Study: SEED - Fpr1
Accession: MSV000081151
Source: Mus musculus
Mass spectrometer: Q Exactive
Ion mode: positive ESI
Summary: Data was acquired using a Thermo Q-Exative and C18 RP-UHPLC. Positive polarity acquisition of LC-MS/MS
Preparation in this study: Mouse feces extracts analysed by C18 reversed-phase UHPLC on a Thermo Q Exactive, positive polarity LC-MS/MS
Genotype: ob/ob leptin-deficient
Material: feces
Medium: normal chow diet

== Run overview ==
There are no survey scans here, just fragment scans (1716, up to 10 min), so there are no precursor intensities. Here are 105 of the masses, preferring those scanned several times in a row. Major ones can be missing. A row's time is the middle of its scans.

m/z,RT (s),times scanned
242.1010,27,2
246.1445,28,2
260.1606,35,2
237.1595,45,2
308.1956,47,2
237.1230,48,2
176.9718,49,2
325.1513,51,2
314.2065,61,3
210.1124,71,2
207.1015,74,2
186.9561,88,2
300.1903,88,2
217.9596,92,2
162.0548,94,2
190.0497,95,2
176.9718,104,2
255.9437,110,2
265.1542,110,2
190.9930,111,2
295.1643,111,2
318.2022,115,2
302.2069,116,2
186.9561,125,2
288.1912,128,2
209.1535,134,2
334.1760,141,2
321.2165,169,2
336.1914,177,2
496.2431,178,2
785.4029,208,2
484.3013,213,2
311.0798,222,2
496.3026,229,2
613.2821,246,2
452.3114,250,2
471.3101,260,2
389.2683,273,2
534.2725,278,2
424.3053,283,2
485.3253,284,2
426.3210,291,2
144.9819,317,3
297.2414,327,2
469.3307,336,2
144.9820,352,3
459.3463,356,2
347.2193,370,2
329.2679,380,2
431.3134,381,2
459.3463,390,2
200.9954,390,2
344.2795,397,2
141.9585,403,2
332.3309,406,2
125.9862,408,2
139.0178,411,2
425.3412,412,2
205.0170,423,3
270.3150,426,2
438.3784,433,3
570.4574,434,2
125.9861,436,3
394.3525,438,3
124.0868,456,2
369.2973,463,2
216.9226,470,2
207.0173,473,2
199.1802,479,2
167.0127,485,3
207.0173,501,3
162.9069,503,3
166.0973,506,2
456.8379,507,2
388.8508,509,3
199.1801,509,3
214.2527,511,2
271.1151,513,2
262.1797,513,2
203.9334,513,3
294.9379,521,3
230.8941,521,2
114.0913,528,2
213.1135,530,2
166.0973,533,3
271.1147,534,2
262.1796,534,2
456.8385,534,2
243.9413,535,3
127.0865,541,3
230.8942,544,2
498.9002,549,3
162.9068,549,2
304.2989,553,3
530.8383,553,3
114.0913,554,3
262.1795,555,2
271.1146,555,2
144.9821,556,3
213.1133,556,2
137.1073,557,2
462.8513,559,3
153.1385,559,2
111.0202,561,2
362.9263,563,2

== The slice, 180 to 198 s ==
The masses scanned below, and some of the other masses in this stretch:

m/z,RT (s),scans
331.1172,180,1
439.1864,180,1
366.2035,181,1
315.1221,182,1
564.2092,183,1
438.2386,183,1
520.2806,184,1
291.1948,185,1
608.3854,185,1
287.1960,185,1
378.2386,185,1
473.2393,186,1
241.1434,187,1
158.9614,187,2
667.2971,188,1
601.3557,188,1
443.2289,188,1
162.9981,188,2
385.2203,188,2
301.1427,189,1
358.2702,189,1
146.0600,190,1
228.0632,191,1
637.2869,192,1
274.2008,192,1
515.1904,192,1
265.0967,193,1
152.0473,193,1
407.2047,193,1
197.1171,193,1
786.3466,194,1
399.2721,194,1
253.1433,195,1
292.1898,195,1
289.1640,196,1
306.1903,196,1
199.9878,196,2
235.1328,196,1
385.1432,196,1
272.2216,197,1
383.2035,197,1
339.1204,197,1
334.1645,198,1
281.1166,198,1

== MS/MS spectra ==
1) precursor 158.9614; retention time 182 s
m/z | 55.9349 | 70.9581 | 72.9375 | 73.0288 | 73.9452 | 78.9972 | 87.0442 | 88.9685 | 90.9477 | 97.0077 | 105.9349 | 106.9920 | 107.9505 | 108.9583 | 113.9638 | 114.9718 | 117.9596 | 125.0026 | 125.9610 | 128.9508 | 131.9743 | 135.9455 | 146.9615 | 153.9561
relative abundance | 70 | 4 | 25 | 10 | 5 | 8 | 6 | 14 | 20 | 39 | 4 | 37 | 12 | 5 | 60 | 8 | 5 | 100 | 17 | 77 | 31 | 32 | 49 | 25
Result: Reads as salt cluster ion. Estimated probability 0.80.

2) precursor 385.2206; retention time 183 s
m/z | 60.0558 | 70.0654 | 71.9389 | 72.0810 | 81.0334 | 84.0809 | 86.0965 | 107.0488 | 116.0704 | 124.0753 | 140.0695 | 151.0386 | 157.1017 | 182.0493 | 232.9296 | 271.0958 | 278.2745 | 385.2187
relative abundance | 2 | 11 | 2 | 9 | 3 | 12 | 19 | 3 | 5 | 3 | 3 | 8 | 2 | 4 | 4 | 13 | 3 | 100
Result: Fragments with one fitting formula: 157.1017 C12H13+, 116.0704 C5H10NO2+, 86.0965 C5H12N+, 84.0809 C5H10N+, 81.0334 C5H5O+, 72.0810 C4H10N+, 70.0654 C4H8N+.

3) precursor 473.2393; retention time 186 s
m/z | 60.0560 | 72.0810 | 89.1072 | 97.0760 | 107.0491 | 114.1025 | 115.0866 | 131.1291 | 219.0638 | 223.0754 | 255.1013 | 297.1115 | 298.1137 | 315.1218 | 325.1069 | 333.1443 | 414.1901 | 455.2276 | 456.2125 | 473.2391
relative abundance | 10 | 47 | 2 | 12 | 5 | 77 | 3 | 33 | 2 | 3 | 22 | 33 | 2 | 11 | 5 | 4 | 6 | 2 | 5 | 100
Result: C24H33N4O6+; most likely C24H32N4O6 as [M+H]+. No structure assigned. Estimated probability 0.94.
Fragment ions:
473.2391 C24H33N4O6+ (precursor)
456.2125 C24H30N3O6+ loss of NH3
414.1901 C23H28NO6+ loss of CH5N3
333.1443 C17H21N2O5+
325.1069 C19H17O5+
315.1218 C18H19O5+
297.1115 C18H17O4+
255.1013 C16H15O3+
223.0754 C15H11O2+
131.1291 C5H15N4+
115.0866 C5H11N2O+
114.1025 C5H12N3+
107.0491 C7H7O+
97.0760 C5H9N2+
72.0810 C4H10N+

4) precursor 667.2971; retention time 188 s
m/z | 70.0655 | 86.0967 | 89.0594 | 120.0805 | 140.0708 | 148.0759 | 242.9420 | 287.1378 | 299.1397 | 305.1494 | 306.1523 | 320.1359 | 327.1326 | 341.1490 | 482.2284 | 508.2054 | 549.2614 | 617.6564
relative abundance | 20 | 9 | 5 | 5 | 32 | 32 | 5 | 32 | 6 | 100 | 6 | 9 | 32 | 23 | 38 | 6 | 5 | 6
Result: C34H43N4O10+; most likely C34H42N4O10 as [M+H]+. No structure assigned. Estimated probability 0.74.
Fragment ions:
549.2614 C31H37N2O7+
482.2284 C26H32N3O6+
341.1490 C19H21N2O4+
327.1326 C18H19N2O4+
305.1494 C16H21N2O4+
299.1397 C17H19N2O3+
287.1378 C16H19N2O3+
148.0759 C9H10NO+
140.0708 C7H10NO2+
120.0805 C8H10N+
86.0967 C5H12N+
70.0655 C4H8N+
Ranked candidates for C34H42N4O10 [M+H]+:
COC(=O)C1C(=O)c2c([nH]c(CC3NC(=O)C(C)=C3CCO)c2C)C1c1[nH]c(CC2NC(=O)C(C(O)CO)=C2C)c(C)c1CCC(=O)O (in silico) 0.07
Cc1c(C=O)[nH]c(Cc2[nH]c3c(c2C)C(=O)C(C(=O)O)C3c2[nH]c(CC3NC(=O)C(C(O)CO)C3C)c(C)c2CCC(=O)O)c1CCO (in silico) 0.03
not listed 0.90

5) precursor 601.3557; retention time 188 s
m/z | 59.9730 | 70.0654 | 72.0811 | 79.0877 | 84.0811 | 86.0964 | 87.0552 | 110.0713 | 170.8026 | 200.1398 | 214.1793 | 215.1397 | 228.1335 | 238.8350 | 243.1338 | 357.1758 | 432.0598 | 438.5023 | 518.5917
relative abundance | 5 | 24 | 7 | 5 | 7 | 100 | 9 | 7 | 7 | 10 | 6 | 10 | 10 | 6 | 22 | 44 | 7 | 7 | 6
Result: [M+H]+ of C27H48N6O9; a weak lead is CCC(C)C(NC(=O)C(NC(=O)C(CC(C)C)NC(=O)C(CC(N)=O)NC(=O)C(N)CCC(=O)O)C(C)CC)C(=O)O or something close to it. Estimated probability 0.51.
Fragment ions:
357.1758 C15H25N4O6+
243.1338 C11H19N2O4+
228.1335 C10H18N3O3+
215.1397 C10H19N2O3+
214.1793 C12H24NO2+
200.1398 C9H18N3O2+
110.0713 C5H8N3+
87.0552 C3H7N2O+
86.0964 C5H12N+
84.0811 C5H10N+
72.0811 C4H10N+
70.0654 C4H8N+

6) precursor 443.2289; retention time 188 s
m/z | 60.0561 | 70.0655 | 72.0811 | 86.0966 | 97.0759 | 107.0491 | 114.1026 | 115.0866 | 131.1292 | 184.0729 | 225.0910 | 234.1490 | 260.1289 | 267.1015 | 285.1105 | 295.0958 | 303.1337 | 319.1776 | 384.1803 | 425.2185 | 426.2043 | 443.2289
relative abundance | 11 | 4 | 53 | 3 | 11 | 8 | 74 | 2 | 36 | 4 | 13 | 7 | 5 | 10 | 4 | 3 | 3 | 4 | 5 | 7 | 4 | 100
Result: C23H31N4O5+; most likely C23H30N4O5 as [M+H]+. No structure assigned. Estimated probability 0.99.
Fragment ions:
443.2289 C23H31N4O5+ (precursor)
426.2043 C23H28N3O5+ loss of NH3
425.2185 C23H29N4O4+ loss of H2O
384.1803 C22H26NO5+ loss of CH5N3
303.1337 C16H19N2O4+
295.0958 C18H15O4+
267.1015 C17H15O3+
260.1289 C15H18NO3+
234.1490 C14H20NO2+
225.0910 C15H13O2+
131.1292 C5H15N4+
114.1026 C5H12N3+
107.0491 C7H7O+
97.0759 C5H9N2+
86.0966 C5H12N+
72.0811 C4H10N+
70.0655 C4H8N+

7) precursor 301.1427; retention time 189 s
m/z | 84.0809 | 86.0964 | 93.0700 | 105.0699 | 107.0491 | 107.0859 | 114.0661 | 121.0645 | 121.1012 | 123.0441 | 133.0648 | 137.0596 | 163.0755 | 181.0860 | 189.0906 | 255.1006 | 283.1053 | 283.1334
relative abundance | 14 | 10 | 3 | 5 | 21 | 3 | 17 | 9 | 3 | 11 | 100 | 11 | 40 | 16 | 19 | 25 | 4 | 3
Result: Formula only (level 4): ion C18H21O4+; adduct uncertain.
Fragment ions:
255.1006 C16H15O3+ loss of C2H6O
189.0906 C12H13O2+
181.0860 C10H13O3+
163.0755 C10H11O2+
137.0596 C8H9O2+
133.0648 C9H9O+
123.0441 C7H7O2+
121.0645 C8H9O+
107.0491 C7H7O+
105.0699 C8H9+

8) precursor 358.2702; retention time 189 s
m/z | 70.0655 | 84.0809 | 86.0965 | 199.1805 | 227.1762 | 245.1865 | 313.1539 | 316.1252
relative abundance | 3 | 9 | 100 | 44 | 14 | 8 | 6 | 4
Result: C18H36N3O4+; most likely C18H35N3O4 as [M+H]+. No structure assigned. Estimated probability 0.97.
Fragment ions:
245.1865 C12H25N2O3+
227.1762 C12H23N2O2+
199.1805 C11H23N2O+
86.0965 C5H12N+
84.0809 C5H10N+
Ranked candidates for C18H35N3O4 [M+H]+:
Leu-leu-leu, CC(C)CC(N)C(=O)NC(CC(C)C)C(=O)NC(CC(C)C)C(=O)O 0.15
Ile-Ile-Ile, CCC(C)C(N)C(=O)NC(C(=O)NC(C(=O)O)C(C)CC)C(C)CC 0.04
not listed 0.81

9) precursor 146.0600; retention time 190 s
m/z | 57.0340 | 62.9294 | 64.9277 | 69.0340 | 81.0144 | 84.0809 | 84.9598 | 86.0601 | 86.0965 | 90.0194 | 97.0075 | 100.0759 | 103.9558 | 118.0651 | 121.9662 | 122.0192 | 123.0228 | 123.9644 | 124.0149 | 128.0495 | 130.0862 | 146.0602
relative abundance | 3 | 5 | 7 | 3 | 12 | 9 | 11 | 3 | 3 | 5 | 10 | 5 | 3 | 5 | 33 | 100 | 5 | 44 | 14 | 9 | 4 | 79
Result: Ion formula probably C9H8NO+. Much of the strong signal is not assigned to this ion.

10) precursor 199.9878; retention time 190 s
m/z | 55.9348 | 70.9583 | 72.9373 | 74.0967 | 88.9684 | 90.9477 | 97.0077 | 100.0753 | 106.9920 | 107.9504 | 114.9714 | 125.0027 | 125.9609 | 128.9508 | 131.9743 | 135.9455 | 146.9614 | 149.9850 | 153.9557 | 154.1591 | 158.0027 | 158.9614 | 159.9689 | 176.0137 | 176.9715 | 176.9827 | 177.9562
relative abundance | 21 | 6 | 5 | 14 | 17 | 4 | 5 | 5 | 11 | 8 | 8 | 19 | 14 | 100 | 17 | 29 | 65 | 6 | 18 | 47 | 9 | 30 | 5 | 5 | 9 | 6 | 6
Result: Reads as inorganic or metal-containing ion. Estimated probability 0.80.

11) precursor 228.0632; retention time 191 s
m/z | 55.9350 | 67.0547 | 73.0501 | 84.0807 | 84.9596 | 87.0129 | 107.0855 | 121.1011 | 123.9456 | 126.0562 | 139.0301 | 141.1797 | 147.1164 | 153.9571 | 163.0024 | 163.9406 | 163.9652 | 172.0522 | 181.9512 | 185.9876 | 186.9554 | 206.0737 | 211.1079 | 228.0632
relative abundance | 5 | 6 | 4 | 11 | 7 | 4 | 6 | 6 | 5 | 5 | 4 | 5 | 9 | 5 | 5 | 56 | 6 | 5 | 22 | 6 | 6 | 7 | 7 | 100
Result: Reads as inorganic or metal-containing ion. A better scan would help confirm this. Estimated probability 0.78.

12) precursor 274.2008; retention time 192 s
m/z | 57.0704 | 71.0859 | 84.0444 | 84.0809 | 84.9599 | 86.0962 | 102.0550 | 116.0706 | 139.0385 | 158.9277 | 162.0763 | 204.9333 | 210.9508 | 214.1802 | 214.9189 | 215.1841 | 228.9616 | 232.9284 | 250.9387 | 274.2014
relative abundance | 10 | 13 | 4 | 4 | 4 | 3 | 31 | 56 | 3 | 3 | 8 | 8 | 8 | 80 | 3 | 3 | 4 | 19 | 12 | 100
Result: C14H28NO4+; most likely C14H27NO4 as [M+H]+. No structure assigned. Estimated probability 0.86.
Fragment ions:
274.2014 C14H28NO4+ (precursor)
214.1802 C12H24NO2+ loss of C2H4O2
162.0763 C6H12NO4+
139.0385 C7H7O3+
116.0706 C5H10NO2+
102.0550 C4H8NO2+
84.0809 C5H10N+
84.0444 C4H6NO+
71.0859 C5H11+
57.0704 C4H9+

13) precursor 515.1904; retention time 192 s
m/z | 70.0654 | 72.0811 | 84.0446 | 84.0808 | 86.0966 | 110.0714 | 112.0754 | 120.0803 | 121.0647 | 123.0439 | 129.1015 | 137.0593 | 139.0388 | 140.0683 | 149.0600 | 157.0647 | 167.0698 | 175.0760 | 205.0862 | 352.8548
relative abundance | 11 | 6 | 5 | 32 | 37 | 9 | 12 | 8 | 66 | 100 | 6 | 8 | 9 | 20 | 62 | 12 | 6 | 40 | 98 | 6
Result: Fragments with one fitting formula: 139.0388 C7H7O3+, 123.0439 C7H7O2+, 121.0647 C8H9O+, 120.0803 C8H10N+, 110.0714 C5H8N3+, 86.0966 C5H12N+, 84.0808 C5H10N+, 72.0811 C4H10N+, 70.0654 C4H8N+.

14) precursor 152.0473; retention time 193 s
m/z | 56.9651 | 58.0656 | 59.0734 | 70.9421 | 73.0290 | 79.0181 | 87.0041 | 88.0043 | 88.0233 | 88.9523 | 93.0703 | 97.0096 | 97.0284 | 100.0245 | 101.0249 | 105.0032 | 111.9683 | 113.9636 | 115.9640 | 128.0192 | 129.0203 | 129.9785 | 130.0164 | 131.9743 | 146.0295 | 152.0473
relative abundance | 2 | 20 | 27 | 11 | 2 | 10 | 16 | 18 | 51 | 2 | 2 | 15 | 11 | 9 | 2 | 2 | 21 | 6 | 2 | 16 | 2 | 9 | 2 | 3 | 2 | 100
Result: Ion formula probably C6H11KNO+. This ion alone may not settle the call.

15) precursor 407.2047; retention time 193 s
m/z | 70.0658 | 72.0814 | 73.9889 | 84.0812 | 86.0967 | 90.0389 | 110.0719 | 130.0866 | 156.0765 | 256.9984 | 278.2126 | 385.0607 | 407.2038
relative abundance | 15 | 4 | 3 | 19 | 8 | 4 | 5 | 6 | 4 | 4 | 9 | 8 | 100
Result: Fragments with one fitting formula: 156.0765 C6H10N3O2+, 130.0866 C6H12NO2+, 86.0967 C5H12N+, 84.0812 C5H10N+, 72.0814 C4H10N+, 70.0658 C4H8N+.

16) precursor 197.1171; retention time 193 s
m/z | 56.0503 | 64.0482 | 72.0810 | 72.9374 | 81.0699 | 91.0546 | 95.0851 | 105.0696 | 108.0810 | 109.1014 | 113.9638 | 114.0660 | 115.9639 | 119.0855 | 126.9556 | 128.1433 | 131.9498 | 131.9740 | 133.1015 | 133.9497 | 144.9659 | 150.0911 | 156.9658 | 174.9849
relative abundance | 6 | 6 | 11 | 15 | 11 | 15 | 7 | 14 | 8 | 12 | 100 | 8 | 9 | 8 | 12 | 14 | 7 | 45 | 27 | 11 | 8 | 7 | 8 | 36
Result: The ion is C11H17O3+. Much of the strong signal is not assigned to this ion.

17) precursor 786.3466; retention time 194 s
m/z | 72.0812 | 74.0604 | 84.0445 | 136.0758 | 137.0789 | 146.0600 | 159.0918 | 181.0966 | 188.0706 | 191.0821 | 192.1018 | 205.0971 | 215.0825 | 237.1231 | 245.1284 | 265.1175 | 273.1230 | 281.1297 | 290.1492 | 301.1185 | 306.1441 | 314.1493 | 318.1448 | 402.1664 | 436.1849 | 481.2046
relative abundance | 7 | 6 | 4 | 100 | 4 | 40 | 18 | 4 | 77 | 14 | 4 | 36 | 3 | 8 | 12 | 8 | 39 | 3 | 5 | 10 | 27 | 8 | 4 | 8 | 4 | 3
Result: Fragments with one fitting formula: 159.0918 C10H11N2+, 136.0758 C8H10NO+, 74.0604 C3H8NO+, 72.0812 C4H10N+.

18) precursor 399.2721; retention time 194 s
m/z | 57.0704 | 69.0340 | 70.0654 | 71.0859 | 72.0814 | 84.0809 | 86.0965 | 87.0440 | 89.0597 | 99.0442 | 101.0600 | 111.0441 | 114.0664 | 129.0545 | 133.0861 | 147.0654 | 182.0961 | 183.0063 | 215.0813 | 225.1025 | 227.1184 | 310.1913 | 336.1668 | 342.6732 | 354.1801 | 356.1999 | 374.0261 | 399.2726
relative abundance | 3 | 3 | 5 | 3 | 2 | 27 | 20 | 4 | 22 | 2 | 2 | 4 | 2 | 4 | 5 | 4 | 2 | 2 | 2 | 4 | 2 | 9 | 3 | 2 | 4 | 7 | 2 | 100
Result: Fragments with one fitting formula: 147.0654 C6H11O4+, 133.0861 C6H13O3+, 129.0545 C6H9O3+, 114.0664 C4H8N3O+, 111.0441 C6H7O2+, 101.0600 C5H9O2+, 99.0442 C5H7O2+, 89.0597 C4H9O2+, 87.0440 C4H7O2+, 86.0965 C5H12N+, 84.0809 C5H10N+, 72.0814 C4H10N+, 71.0859 C5H11+, 70.0654 C4H8N+, 69.0340 C4H5O+, 57.0704 C4H9+.

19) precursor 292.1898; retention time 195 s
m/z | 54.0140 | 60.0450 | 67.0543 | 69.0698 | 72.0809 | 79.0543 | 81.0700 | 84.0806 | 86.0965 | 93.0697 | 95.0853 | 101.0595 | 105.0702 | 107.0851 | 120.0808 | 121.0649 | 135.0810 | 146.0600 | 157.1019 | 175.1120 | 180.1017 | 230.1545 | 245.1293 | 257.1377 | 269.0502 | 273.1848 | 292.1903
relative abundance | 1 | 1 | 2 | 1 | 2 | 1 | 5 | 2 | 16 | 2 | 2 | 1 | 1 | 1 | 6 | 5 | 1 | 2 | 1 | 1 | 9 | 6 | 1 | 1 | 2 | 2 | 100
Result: Formula candidates: C17H26NO3+, score 0.86. The first would be C17H25NO3 as [M+H]+. Under C17H26NO3+: assigned product ions: 230.1545 C15H20NO+, 180.1017 C10H14NO2+, 175.1120 C12H15O+, 157.1019 C12H13+, 146.0600 C9H8NO+, 135.0810 C9H11O+, 121.0649 C8H9O+, 120.0808 C8H10N+, 107.0851 C8H11+, 105.0702 C8H9+, 101.0595 C5H9O2+, 95.0853 C7H11+, 93.0697 C7H9+, 86.0965 C5H12N+, 84.0806 C5H10N+, 81.0700 C6H9+, 79.0543 C6H7+, 72.0809 C4H10N+, 69.0698 C5H9+, 67.0543 C5H7+, 60.0450 C2H6NO+.

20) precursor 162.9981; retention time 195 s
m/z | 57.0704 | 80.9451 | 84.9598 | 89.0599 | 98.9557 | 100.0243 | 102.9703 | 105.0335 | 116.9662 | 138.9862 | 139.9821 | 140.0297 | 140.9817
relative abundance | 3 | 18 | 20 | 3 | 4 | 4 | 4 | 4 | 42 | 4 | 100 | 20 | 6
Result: Reads as inorganic or metal-containing ion. Estimated probability 0.80.

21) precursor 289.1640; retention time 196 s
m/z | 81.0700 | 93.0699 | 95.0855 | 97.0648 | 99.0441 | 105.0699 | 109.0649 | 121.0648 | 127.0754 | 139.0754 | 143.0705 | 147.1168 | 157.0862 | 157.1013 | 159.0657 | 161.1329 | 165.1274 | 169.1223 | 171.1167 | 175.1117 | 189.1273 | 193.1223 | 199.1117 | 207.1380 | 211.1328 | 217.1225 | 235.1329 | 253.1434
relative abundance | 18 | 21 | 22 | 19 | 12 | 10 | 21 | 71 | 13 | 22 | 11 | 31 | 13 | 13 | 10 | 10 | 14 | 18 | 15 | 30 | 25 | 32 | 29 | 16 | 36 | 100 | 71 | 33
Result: C14H25O6+; most likely C14H24O6 as [M+H]+. No structure assigned. Estimated probability 0.99.
Fragment ions:
253.1434 C14H21O4+ loss of 2 H2O
235.1329 C14H19O3+ loss of 3 H2O
217.1225 C14H17O2+
211.1328 C12H19O3+ loss of C2H6O3
207.1380 C13H19O2+
199.1117 C14H15O+
193.1223 C12H17O2+
189.1273 C13H17O+
175.1117 C12H15O+
171.1167 C13H15+
169.1223 C10H17O2+
165.1274 C11H17O+
161.1329 C12H17+
159.0657 C7H11O4+
157.1013 C12H13+
157.0862 C8H13O3+
147.1168 C11H15+
143.0705 C7H11O3+
139.0754 C8H11O2+
127.0754 C7H11O2+
121.0648 C8H9O+
109.0649 C7H9O+
105.0699 C8H9+
99.0441 C5H7O2+
97.0648 C6H9O+
95.0855 C7H11+
93.0699 C7H9+
81.0700 C6H9+
Ranked candidates for C14H24O6 [M+H]+:
3,10-dihydroxy-4,9-dimethyldodec-6-enedioic acid, CC(CC=CCC(C)C(O)CC(=O)O)C(O)CC(=O)O 0.30
not listed 0.70

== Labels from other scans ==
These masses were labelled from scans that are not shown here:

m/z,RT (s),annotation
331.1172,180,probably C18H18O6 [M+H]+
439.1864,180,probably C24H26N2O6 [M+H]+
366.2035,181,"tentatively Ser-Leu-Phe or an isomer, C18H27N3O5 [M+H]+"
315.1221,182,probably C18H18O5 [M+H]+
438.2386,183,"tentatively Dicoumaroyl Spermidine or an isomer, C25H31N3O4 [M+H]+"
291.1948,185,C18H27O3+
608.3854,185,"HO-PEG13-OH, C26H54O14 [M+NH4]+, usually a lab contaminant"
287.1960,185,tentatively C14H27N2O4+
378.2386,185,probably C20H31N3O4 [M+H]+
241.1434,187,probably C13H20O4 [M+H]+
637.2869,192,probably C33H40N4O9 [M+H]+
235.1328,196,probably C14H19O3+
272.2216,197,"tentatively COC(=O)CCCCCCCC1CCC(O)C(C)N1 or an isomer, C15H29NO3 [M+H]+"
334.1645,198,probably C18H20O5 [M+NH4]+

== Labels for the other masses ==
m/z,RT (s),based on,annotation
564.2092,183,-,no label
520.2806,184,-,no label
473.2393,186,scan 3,probably C24H32N4O6 [M+H]+
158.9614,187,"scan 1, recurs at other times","probably a salt cluster ion (perhaps background, or a peak's tail)"
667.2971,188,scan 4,probably C34H42N4O10 [M+H]+
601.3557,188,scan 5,"tentatively CCC(C)C(NC(=O)C(NC(=O)C(CC(C)C)NC(=O)C(CC(N)=O)NC(=O)C(N)CCC(=O)O)C(C)CC)C(=O)O or an isomer, C27H48N6O9 [M+H]+"
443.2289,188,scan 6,probably C23H30N4O5 [M+H]+
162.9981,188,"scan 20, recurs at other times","probably an inorganic or metal-containing ion (perhaps background, or a peak's tail)"
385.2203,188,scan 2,no label
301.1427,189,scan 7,C18H21O4+
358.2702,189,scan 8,probably C18H35N3O4 [M+H]+
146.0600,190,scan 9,tentatively C9H8NO+ (the spectrum may be mixed)
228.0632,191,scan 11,probably an inorganic or metal-containing ion
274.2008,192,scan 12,probably C14H27NO4 [M+H]+
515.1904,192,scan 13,no label
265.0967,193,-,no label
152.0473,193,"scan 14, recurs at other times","tentatively C6H11KNO+ (perhaps background, or a peak's tail)"
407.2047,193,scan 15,no label
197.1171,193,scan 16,probably C11H17O3+ (the spectrum may be mixed)
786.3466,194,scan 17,no label
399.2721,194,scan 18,no label
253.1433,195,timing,probably [M+H-2H2O]+ of the molecule that gives 289.1640 (C14H24O6)
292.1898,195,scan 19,no label
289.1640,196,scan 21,probably C14H24O6 [M+H]+
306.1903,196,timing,probably [M+NH4]+ of the molecule that gives 289.1640 (C14H24O6)
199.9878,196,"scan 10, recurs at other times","probably an inorganic or metal-containing ion (perhaps background, or a peak's tail)"
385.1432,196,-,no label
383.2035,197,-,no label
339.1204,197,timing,probably [M+Na]+ of the molecule that gives 334.1645 (C18H20O5)
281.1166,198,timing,probably [M+H-2H2O]+ of the molecule that gives 334.1645 (C18H20O5)

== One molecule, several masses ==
- At 196 s, 3 masses probably come from one molecule, C14H24O6: 289.1640 [M+H]+, 306.1903 [M+NH4]+ and 253.1433 [M+H-2H2O]+.
- At 198 s, 3 masses probably come from one molecule, C18H20O5: 334.1645 [M+NH4]+, 339.1204 [M+Na]+ and 281.1166 [M+H-2H2O]+.